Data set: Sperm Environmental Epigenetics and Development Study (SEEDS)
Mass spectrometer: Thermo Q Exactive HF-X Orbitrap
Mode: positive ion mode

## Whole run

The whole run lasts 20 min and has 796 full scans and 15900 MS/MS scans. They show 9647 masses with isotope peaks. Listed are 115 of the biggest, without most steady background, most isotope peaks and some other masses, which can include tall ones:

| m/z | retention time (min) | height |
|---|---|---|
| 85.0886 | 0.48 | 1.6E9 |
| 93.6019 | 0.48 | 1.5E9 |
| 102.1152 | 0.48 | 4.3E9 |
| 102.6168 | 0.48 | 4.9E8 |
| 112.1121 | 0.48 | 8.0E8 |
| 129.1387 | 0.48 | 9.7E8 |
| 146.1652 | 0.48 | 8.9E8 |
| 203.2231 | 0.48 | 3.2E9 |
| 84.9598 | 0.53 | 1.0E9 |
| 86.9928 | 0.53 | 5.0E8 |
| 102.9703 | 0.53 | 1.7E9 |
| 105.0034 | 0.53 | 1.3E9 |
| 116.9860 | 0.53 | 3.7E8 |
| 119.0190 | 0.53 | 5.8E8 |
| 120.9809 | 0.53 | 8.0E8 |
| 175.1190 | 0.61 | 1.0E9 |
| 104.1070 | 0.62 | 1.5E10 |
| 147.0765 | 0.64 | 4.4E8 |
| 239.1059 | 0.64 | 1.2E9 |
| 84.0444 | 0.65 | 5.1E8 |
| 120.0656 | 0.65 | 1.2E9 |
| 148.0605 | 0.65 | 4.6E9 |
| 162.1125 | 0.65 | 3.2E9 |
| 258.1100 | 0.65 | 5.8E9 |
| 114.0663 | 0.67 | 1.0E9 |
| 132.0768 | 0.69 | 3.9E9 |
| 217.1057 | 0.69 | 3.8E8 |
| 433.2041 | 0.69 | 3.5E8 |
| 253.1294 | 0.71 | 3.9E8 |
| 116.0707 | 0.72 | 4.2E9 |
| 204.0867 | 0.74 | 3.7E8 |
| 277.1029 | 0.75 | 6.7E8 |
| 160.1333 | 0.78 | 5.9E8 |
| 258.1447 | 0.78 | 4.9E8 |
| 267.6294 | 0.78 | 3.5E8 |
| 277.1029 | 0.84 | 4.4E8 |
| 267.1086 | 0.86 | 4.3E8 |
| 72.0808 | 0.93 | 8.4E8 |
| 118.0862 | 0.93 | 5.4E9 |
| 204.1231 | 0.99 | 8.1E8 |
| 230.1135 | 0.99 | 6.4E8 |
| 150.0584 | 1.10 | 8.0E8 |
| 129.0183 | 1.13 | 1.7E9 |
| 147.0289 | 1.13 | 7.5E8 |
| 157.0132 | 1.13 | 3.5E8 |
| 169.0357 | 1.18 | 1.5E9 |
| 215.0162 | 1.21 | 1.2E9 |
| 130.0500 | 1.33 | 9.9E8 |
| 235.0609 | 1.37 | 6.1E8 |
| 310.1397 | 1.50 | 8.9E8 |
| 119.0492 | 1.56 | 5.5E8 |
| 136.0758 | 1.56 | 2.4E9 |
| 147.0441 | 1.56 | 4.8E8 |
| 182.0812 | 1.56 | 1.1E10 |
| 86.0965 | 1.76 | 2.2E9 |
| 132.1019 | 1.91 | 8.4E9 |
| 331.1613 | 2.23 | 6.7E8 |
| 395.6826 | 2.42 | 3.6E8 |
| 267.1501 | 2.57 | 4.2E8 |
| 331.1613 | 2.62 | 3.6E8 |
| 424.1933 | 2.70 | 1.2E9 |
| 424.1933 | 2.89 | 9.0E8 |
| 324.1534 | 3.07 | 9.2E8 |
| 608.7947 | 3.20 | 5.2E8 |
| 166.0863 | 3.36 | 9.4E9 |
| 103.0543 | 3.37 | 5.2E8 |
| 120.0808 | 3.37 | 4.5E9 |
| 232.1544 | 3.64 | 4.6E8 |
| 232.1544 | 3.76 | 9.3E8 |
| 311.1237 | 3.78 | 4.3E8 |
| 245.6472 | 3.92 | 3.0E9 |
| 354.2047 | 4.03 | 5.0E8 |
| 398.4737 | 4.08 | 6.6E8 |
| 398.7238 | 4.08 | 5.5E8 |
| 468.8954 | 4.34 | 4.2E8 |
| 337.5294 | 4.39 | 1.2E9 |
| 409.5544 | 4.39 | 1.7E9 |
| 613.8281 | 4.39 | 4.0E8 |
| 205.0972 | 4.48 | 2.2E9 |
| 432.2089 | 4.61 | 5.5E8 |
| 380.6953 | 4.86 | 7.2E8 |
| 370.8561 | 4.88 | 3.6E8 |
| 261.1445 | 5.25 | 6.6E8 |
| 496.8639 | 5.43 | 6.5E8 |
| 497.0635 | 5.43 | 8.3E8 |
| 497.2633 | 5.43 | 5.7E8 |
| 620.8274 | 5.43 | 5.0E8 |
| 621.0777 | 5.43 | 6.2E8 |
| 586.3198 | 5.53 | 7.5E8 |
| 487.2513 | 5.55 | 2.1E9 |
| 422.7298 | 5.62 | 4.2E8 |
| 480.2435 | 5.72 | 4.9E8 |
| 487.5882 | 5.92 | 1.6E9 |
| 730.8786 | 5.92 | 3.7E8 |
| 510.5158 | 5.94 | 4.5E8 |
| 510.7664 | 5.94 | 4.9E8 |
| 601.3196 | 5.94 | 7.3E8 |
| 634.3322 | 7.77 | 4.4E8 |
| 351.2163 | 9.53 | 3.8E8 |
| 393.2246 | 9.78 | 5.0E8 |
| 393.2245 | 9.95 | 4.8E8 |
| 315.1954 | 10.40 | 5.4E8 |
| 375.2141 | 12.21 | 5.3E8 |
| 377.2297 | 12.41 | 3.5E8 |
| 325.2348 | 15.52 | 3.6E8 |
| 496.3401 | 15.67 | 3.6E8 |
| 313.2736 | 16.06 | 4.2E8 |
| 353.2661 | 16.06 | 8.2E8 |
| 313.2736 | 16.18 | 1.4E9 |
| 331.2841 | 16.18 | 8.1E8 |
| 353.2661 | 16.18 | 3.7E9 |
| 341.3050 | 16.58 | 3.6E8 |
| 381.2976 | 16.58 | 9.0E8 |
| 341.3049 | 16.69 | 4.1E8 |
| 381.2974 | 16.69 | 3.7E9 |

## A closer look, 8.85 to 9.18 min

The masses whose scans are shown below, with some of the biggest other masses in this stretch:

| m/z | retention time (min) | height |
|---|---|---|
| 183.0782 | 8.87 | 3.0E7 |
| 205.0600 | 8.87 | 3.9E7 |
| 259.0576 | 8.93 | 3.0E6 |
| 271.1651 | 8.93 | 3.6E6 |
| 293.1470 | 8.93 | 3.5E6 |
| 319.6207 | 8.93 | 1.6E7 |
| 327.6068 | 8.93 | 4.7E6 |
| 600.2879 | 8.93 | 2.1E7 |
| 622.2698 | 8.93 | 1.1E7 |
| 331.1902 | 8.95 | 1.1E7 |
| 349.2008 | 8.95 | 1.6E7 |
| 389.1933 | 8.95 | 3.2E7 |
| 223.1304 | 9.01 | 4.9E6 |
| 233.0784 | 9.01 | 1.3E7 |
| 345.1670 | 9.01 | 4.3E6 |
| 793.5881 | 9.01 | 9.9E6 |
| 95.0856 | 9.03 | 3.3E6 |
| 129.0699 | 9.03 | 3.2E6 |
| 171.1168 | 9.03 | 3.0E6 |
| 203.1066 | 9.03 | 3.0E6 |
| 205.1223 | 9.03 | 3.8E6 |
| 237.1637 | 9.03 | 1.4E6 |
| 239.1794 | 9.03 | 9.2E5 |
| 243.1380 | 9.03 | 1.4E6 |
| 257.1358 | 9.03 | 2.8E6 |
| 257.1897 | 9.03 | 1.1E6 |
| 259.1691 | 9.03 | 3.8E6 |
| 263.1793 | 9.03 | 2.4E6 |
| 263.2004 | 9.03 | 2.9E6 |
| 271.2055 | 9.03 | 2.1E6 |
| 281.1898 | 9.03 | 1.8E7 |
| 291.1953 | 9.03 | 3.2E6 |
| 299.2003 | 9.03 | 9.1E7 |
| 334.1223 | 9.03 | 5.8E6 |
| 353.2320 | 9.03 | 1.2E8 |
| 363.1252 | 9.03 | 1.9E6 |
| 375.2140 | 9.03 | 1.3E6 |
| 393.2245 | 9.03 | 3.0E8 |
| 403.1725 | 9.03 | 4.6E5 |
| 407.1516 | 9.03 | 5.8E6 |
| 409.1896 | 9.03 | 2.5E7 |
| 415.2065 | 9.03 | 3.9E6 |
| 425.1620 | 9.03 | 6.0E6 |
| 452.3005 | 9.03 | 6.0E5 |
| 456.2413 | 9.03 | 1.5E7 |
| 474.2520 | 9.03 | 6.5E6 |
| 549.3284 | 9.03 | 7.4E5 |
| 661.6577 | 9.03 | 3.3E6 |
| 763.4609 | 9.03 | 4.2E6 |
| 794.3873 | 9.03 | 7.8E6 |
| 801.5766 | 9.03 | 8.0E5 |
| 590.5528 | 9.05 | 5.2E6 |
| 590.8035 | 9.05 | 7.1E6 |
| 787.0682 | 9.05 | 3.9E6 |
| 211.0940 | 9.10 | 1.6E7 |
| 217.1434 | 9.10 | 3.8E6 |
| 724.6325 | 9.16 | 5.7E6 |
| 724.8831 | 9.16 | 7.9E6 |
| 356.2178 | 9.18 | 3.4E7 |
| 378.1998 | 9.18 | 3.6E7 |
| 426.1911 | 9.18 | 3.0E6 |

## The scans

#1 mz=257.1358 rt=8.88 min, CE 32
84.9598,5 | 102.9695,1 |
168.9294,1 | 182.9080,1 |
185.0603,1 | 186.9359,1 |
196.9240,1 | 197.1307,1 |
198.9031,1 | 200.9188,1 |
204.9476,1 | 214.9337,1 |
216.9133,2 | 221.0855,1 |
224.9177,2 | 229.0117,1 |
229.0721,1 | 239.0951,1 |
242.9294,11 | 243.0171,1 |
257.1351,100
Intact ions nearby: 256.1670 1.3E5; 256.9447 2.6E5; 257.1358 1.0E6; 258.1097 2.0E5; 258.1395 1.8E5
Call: Likely inorganic or metal-containing ion.

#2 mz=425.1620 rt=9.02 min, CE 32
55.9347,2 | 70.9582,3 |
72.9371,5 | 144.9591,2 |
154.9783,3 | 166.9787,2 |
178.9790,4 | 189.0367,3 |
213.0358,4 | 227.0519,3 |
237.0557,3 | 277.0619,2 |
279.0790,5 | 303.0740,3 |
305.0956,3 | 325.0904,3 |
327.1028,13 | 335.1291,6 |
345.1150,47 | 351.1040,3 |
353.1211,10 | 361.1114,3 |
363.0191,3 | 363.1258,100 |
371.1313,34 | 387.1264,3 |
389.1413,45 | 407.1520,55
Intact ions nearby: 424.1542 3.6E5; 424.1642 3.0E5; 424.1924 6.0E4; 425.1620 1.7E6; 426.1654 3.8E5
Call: Precursor loses H2O to 407.1520, 2 H2O to 389.1413, 3 H2O to 371.1313.

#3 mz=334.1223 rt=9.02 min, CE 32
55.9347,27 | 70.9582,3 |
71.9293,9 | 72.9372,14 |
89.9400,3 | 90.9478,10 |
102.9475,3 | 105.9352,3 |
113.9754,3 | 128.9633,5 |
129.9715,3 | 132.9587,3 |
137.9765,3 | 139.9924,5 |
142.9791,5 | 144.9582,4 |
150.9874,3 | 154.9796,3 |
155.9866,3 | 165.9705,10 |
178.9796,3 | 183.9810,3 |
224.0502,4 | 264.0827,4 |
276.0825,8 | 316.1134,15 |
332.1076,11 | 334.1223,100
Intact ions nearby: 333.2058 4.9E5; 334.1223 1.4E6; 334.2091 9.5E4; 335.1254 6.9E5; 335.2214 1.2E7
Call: Likely iron adduct ion: FeC17H26O3+.

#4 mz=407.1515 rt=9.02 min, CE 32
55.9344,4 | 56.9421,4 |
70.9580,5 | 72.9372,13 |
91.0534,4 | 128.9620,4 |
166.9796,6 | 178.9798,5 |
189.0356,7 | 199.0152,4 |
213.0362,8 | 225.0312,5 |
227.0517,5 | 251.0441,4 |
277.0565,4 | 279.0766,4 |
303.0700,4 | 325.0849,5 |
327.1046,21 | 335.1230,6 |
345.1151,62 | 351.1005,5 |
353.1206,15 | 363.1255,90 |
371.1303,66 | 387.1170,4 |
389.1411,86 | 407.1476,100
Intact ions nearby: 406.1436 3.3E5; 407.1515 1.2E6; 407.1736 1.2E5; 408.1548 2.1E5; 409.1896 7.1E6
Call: Likely iron adduct ion: FeC17H34NO4Cl+.

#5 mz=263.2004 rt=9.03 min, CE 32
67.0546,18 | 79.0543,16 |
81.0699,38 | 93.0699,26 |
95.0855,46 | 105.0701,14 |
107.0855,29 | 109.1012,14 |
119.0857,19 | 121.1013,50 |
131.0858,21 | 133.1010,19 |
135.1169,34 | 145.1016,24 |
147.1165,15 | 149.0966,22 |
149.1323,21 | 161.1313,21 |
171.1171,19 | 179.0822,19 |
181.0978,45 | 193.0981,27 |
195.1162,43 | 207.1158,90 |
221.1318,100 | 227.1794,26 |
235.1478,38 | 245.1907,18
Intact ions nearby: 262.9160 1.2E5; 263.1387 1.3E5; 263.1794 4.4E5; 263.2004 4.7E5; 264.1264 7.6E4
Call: Best ion formula, uncertain: C17H27O2+. The spectrum may be mixed.
Peaks:
67.0546 C5H7+
79.0543 C6H7+
81.0699 C6H9+
93.0699 C7H9+
95.0855 C7H11+
105.0701 C8H9+
107.0855 C8H11+
109.1012 C8H13+
119.0857 C9H11+
121.1013 C9H13+
131.0858 C10H11+
133.1010 C10H13+
135.1169 C10H15+
145.1016 C11H13+
147.1165 C11H15+
149.0966 C10H13O+
149.1323 C11H17+
227.1794 C17H23+
245.1907 C17H25O+

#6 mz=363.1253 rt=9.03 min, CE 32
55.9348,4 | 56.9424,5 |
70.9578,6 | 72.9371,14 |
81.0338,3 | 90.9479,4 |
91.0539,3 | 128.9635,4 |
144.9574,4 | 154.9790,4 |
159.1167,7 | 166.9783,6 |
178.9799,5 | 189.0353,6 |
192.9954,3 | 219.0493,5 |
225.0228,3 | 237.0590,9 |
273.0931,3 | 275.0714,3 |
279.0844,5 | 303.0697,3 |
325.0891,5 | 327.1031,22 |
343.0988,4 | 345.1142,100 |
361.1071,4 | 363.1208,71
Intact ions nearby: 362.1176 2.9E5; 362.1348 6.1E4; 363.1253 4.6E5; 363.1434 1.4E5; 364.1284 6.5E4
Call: Likely iron adduct ion: FeC15H30NO3Cl+.

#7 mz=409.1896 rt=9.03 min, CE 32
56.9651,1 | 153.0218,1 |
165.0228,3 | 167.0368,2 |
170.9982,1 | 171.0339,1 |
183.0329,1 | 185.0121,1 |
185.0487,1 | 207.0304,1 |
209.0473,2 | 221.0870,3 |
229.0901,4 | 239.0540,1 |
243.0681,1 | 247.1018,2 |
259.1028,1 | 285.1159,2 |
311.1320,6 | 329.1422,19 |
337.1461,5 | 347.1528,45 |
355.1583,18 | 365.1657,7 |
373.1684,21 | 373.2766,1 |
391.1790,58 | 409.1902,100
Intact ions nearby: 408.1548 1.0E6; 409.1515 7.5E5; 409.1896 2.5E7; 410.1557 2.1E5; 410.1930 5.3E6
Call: Likely metal adduct ion.

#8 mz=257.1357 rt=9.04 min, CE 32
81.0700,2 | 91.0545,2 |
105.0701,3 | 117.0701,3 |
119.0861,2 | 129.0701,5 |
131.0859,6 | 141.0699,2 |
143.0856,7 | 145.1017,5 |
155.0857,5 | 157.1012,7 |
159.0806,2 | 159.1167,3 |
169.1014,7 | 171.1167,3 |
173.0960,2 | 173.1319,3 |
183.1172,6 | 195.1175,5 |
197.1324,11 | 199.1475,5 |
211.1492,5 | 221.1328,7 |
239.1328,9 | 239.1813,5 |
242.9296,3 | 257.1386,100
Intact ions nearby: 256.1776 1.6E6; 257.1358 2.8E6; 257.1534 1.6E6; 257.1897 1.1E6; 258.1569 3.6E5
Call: Likely inorganic or metal-containing ion. This scan alone may not settle the call.

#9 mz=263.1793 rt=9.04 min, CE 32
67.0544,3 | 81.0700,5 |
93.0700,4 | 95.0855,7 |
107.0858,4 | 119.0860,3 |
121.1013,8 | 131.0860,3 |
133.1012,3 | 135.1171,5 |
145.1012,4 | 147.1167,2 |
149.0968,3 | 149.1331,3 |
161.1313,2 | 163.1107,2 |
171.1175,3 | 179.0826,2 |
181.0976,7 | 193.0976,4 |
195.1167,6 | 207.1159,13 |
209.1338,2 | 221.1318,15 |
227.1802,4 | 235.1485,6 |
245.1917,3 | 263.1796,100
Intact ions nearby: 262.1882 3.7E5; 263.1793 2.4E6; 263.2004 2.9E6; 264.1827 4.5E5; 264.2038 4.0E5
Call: Best ion formula, uncertain: C20H23+. The spectrum may be mixed.
Peaks:
67.0544 C5H7+
81.0700 C6H9+
93.0700 C7H9+
95.0855 C7H11+
107.0858 C8H11+
119.0860 C9H11+
121.1013 C9H13+
131.0860 C10H11+
133.1012 C10H13+
135.1171 C10H15+
145.1012 C11H13+
147.1167 C11H15+
149.1331 C11H17+
171.1175 C13H15+
195.1167 C15H15+
221.1318 C17H17+
235.1485 C18H19+
263.1796 C20H23+ precursor

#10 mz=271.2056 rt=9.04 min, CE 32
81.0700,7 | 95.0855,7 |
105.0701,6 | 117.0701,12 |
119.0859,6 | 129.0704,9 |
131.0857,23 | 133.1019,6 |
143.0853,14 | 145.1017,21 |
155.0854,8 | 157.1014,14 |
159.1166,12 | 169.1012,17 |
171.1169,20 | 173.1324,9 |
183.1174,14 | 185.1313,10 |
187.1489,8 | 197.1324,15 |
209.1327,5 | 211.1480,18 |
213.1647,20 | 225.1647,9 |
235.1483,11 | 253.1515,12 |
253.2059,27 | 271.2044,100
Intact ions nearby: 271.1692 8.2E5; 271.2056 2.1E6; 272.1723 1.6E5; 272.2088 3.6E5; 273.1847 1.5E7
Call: Composition C19H27O+; not identified further.
Peaks:
81.0700 C6H9+
95.0855 C7H11+
105.0701 C8H9+
117.0701 C9H9+
119.0859 C9H11+
129.0704 C10H9+
131.0857 C10H11+
133.1019 C10H13+
143.0853 C11H11+
145.1017 C11H13+
155.0854 C12H11+
157.1014 C12H13+
159.1166 C12H15+
169.1012 C13H13+
171.1169 C13H15+
173.1324 C13H17+
183.1174 C14H15+
187.1489 C14H19+
197.1324 C15H17+
209.1327 C16H17+
211.1480 C16H19+
213.1647 C16H21+
225.1647 C17H21+
271.2044 C19H27O+ precursor

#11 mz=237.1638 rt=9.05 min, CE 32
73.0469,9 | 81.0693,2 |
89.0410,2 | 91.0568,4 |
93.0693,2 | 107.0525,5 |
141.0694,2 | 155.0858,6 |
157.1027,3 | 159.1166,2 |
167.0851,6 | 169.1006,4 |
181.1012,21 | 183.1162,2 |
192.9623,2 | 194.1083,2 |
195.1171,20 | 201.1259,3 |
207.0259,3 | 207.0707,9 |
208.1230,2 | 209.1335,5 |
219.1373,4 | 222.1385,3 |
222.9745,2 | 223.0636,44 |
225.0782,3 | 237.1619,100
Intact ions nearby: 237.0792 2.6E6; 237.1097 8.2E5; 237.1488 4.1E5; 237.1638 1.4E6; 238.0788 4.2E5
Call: Likely siloxane background ion. This scan alone may not settle the call. The spectrum may be mixed.

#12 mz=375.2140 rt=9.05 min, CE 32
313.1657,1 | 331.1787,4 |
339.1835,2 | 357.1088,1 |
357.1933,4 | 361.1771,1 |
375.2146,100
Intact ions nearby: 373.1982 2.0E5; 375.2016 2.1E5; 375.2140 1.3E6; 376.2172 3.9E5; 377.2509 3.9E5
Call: Best ion formula, uncertain: C20H32NaO5+. This ion alone may not settle the call.

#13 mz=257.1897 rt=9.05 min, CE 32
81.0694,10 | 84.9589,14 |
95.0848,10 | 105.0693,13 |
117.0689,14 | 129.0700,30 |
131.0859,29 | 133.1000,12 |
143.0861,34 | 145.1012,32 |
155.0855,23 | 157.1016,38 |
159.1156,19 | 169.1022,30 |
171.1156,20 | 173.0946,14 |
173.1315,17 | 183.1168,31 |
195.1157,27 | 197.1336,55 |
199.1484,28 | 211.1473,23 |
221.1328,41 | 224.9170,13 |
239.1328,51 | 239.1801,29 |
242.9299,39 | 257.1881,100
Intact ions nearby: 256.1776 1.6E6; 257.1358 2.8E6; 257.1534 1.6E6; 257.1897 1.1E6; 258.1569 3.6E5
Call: Best ion formula, uncertain: C18H25O+. The spectrum may be mixed.
Peaks:
81.0694 C6H9+
95.0848 C7H11+
105.0693 C8H9+
129.0700 C10H9+
131.0859 C10H11+
143.0861 C11H11+
145.1012 C11H13+
155.0855 C12H11+
157.1016 C12H13+
169.1022 C13H13+
183.1168 C14H15+
197.1336 C15H17+
199.1484 C15H19+
211.1473 C16H19+
239.1801 C18H23+
257.1881 C18H25O+ precursor

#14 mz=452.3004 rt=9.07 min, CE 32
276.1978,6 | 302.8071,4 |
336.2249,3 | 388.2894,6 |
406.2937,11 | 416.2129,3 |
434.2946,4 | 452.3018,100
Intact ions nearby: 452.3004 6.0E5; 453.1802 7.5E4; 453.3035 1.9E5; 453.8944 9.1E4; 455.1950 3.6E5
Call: Best ion formula, uncertain: C25H42NO6+.

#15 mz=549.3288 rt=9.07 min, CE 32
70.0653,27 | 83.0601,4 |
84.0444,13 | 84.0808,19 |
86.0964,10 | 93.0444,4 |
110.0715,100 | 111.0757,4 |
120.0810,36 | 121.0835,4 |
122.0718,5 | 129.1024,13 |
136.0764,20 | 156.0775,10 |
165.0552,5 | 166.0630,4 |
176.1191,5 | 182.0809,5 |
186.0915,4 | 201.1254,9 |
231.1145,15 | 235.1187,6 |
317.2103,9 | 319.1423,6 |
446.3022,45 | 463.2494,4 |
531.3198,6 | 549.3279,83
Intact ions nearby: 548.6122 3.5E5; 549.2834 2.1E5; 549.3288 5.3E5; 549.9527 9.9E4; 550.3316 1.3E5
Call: Small ions: 136.0764 C8H10NO+, 129.1024 C6H13N2O+, 120.0810 C8H10N+, 110.0715 C5H8N3+, 86.0964 C5H12N+, 84.0808 C5H10N+, 84.0444 C4H6NO+, 70.0653 C4H8N+. Often a marker: 136.0764 (tyrosine immonium), 120.0810 (phenylalanine immonium), 110.0715 (histidine immonium); isomers are possible. Formula candidates: C28H45N4O7+ 0.42. The spectrum may be mixed.

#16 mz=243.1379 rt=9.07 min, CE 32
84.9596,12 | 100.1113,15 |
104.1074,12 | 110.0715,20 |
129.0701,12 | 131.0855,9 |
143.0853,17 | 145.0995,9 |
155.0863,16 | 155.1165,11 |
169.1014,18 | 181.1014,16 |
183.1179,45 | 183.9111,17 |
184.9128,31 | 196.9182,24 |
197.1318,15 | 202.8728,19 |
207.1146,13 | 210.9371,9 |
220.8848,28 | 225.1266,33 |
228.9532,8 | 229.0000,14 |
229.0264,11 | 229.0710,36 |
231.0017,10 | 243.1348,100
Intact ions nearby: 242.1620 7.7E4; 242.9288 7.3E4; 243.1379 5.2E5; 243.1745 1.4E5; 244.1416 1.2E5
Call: Precursor loses H2O to 225.1266, CH2O2 to 197.1318, C2H4O2 to 183.1179. Small ions: 169.1014 C13H13+, 143.0853 C11H11+, 131.0855 C10H11+, 129.0701 C10H9+, 110.0715 C5H8N3+, 104.1074 C5H14NO+. Often a marker: 110.0715 (histidine immonium), 104.1074 (choline); isomers are possible.

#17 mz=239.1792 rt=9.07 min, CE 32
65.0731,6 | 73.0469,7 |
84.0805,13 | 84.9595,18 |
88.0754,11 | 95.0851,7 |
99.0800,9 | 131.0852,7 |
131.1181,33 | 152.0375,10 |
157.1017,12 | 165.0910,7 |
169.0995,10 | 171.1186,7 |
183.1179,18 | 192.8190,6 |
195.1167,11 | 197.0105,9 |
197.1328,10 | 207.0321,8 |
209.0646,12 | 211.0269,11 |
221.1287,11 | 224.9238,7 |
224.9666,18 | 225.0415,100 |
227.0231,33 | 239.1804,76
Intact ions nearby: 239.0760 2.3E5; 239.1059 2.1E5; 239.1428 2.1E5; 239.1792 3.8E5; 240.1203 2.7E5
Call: Small ions: 157.1017 C12H13+, 131.0852 C10H11+, 95.0851 C7H11+. The spectrum may be mixed.

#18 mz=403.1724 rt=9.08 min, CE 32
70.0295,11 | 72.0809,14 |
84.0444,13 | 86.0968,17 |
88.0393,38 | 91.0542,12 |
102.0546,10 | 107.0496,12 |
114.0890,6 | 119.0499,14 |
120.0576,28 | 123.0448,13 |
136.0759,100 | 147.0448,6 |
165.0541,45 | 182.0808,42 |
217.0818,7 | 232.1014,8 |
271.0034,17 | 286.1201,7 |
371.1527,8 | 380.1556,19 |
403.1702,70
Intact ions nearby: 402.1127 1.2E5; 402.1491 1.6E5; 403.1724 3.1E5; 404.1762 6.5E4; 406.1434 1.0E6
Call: Small ions: 136.0759 C8H10NO+, 107.0496 C7H7O+, 102.0546 C4H8NO2+, 91.0542 C7H7+, 88.0393 C3H6NO2+, 86.0968 C5H12N+, 84.0444 C4H6NO+, 72.0809 C4H10N+. Often a marker: 136.0759 (tyrosine immonium), 86.0968 (leucine or isoleucine immonium); isomers are possible.

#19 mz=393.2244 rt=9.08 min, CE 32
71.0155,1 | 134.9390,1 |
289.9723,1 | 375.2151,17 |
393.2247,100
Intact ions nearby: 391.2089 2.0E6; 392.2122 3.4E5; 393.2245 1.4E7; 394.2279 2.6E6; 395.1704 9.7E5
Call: Best ion formula, uncertain: C20H34NaO6+.
Possible structures for C20H34O6 [M+Na]+ (probability):
Kalmanol, CC1(O)CC2(O)CC(O)C3(O)C(CC(O)C3(C)C)C(C)(O)C3CCC1C32 29%
grayanotoxin III, CC1(O)CC23CC(O)C4(O)C(CC(O)C4(C)C)C(C)(O)C2CCC1C3O 16%
none of these 55%
Peaks:
375.2151 C20H32NaO5+
393.2247 C20H34NaO6+ precursor

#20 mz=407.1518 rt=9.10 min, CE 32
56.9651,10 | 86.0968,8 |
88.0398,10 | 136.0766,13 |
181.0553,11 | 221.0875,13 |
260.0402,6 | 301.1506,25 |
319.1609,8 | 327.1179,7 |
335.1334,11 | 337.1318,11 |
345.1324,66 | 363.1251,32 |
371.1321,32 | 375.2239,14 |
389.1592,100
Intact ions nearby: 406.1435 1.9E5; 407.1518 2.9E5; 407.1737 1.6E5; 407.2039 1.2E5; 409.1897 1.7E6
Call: Precursor loses 2 H2O to 371.1321. Small ions: 88.0398 C3H6NO2+, 86.0968 C5H12N+.

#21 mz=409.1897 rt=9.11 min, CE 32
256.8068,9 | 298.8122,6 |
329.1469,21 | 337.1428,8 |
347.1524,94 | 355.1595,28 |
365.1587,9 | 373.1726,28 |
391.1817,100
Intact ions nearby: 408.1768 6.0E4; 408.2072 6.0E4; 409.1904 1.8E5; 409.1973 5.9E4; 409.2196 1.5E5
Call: Likely metal adduct ion. The spectrum may be mixed.

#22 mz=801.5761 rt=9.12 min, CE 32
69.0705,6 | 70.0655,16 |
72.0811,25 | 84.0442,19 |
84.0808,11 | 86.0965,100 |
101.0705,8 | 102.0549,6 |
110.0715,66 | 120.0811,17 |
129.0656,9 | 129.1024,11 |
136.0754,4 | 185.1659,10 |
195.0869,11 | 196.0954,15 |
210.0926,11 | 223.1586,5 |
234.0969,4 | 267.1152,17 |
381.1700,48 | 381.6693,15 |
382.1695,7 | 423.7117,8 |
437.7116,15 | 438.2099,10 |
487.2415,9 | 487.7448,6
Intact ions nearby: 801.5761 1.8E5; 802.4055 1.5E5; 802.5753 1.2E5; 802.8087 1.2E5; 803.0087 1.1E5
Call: Small ions: 129.1024 C6H13N2O+, 129.0656 C5H9N2O2+, 120.0811 C8H10N+, 110.0715 C5H8N3+, 102.0549 C4H8NO2+, 101.0705 C4H9N2O+, 86.0965 C5H12N+, 84.0808 C5H10N+, 84.0442 C4H6NO+, 72.0811 C4H10N+, 70.0655 C4H8N+, 69.0705 C5H9+. Often a marker: 120.0811 (phenylalanine immonium), 110.0715 (histidine immonium), 86.0965 (leucine or isoleucine immonium); isomers are possible. The spectrum may be mixed.

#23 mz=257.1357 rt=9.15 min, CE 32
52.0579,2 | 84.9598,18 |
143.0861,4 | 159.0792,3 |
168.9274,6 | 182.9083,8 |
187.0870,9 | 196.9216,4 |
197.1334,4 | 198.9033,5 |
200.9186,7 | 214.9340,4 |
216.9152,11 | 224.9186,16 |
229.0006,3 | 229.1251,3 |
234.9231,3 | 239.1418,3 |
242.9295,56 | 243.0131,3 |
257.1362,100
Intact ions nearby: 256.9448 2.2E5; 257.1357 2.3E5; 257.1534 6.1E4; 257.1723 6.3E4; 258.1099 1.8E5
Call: Likely inorganic or metal-containing ion. The spectrum may be mixed.

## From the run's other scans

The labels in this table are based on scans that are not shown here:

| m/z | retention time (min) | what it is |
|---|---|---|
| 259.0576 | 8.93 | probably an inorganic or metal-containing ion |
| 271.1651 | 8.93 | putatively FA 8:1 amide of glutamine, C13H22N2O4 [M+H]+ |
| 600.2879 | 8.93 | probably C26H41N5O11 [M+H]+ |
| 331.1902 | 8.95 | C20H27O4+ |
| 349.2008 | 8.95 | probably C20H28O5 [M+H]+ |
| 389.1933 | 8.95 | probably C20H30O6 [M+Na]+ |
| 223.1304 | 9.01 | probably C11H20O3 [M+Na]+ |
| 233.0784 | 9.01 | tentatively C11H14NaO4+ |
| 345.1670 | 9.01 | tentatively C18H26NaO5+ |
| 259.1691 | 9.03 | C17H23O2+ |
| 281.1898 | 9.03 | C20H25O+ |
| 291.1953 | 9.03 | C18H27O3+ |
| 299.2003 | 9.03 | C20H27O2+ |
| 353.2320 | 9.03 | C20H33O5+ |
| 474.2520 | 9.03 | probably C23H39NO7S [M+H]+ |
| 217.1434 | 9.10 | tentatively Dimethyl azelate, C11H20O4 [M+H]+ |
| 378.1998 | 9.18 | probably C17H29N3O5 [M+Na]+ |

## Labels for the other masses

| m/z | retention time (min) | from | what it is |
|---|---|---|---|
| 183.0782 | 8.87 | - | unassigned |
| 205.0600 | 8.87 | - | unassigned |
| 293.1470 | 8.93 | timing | probably [M+Na]+ of the molecule that gives 271.1651 (putatively FA 8:1 amide of glutamine) |
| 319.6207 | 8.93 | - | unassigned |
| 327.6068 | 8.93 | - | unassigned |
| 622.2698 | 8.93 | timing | probably [M+Na]+ of the molecule that gives 600.2879 (C26H41N5O11) |
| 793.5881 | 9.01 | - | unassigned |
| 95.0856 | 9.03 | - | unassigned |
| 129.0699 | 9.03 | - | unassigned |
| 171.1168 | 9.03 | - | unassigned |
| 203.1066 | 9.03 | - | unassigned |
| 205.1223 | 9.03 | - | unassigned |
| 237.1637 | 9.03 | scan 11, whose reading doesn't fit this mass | unassigned |
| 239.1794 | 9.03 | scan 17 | unassigned |
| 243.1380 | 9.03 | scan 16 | unassigned |
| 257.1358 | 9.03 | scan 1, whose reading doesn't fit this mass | unassigned |
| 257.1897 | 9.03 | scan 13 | tentatively C18H25O+ (the spectrum may be mixed) |
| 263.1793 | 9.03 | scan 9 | tentatively C20H23+ (the spectrum may be mixed) |
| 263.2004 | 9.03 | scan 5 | tentatively C17H27O2+ (the spectrum may be mixed) |
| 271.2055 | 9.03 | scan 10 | C19H27O+ |
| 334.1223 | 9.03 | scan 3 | probably an iron adduct ion |
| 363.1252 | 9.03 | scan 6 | probably an iron adduct ion |
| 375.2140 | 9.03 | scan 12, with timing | C20H32NaO5+, probably an in-source fragment of the molecule that gives 393.2245 (tentatively C20H34O6) |
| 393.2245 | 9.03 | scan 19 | tentatively C20H34NaO6+, which with 415.2065, 763.4609 and 375.2140 fits [M+Na]+ of C20H34O6 |
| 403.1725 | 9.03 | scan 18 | unassigned |
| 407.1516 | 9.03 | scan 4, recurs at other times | probably an iron adduct ion (perhaps background, or a peak's tail) |
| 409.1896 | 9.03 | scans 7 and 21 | probably a metal adduct ion |
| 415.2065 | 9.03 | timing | probably [M+2Na-H]+ of the molecule that gives 393.2245 (tentatively C20H34O6) |
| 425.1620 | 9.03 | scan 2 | unassigned |
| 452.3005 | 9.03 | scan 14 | tentatively C25H42NO6+ |
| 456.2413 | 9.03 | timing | probably [M+H-H2O]+ of the molecule that gives 474.2520 (C23H39NO7S) |
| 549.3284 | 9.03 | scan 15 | unassigned |
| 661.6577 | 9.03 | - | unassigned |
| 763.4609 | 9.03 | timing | probably [2M+Na]+ of the molecule that gives 393.2245 (tentatively C20H34O6) |
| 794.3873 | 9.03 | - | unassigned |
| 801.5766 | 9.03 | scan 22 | unassigned |
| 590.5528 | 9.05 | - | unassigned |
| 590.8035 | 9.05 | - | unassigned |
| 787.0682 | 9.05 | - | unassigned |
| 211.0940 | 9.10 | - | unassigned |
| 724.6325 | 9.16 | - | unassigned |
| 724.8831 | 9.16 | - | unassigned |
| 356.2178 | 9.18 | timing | probably [M+H]+ of the molecule that gives 378.1998 (C17H29N3O5) |
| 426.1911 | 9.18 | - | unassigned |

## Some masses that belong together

- At 8.93 min, 2 masses probably come from one molecule, putatively FA 8:1 amide of glutamine (C13H22N2O4): 271.1651 [M+H]+ and 293.1470 [M+Na]+.
- At 8.93 min, 2 masses probably come from one molecule, C26H41N5O11: 600.2879 [M+H]+ and 622.2698 [M+Na]+.
- At 9.03 min, 2 masses probably come from one molecule, C23H39NO7S: 474.2520 [M+H]+ and 456.2413 [M+H-H2O]+.
- At 9.03 min, 4 masses probably come from one molecule, C20H34O6: 393.2245 [M+Na]+, 415.2065 [M+2Na-H]+, 763.4609 [2M+Na]+ and 375.2140 fragment.
- At 9.18 min, 2 masses probably come from one molecule, C17H29N3O5: 378.1998 [M+Na]+ and 356.2178 [M+H]+.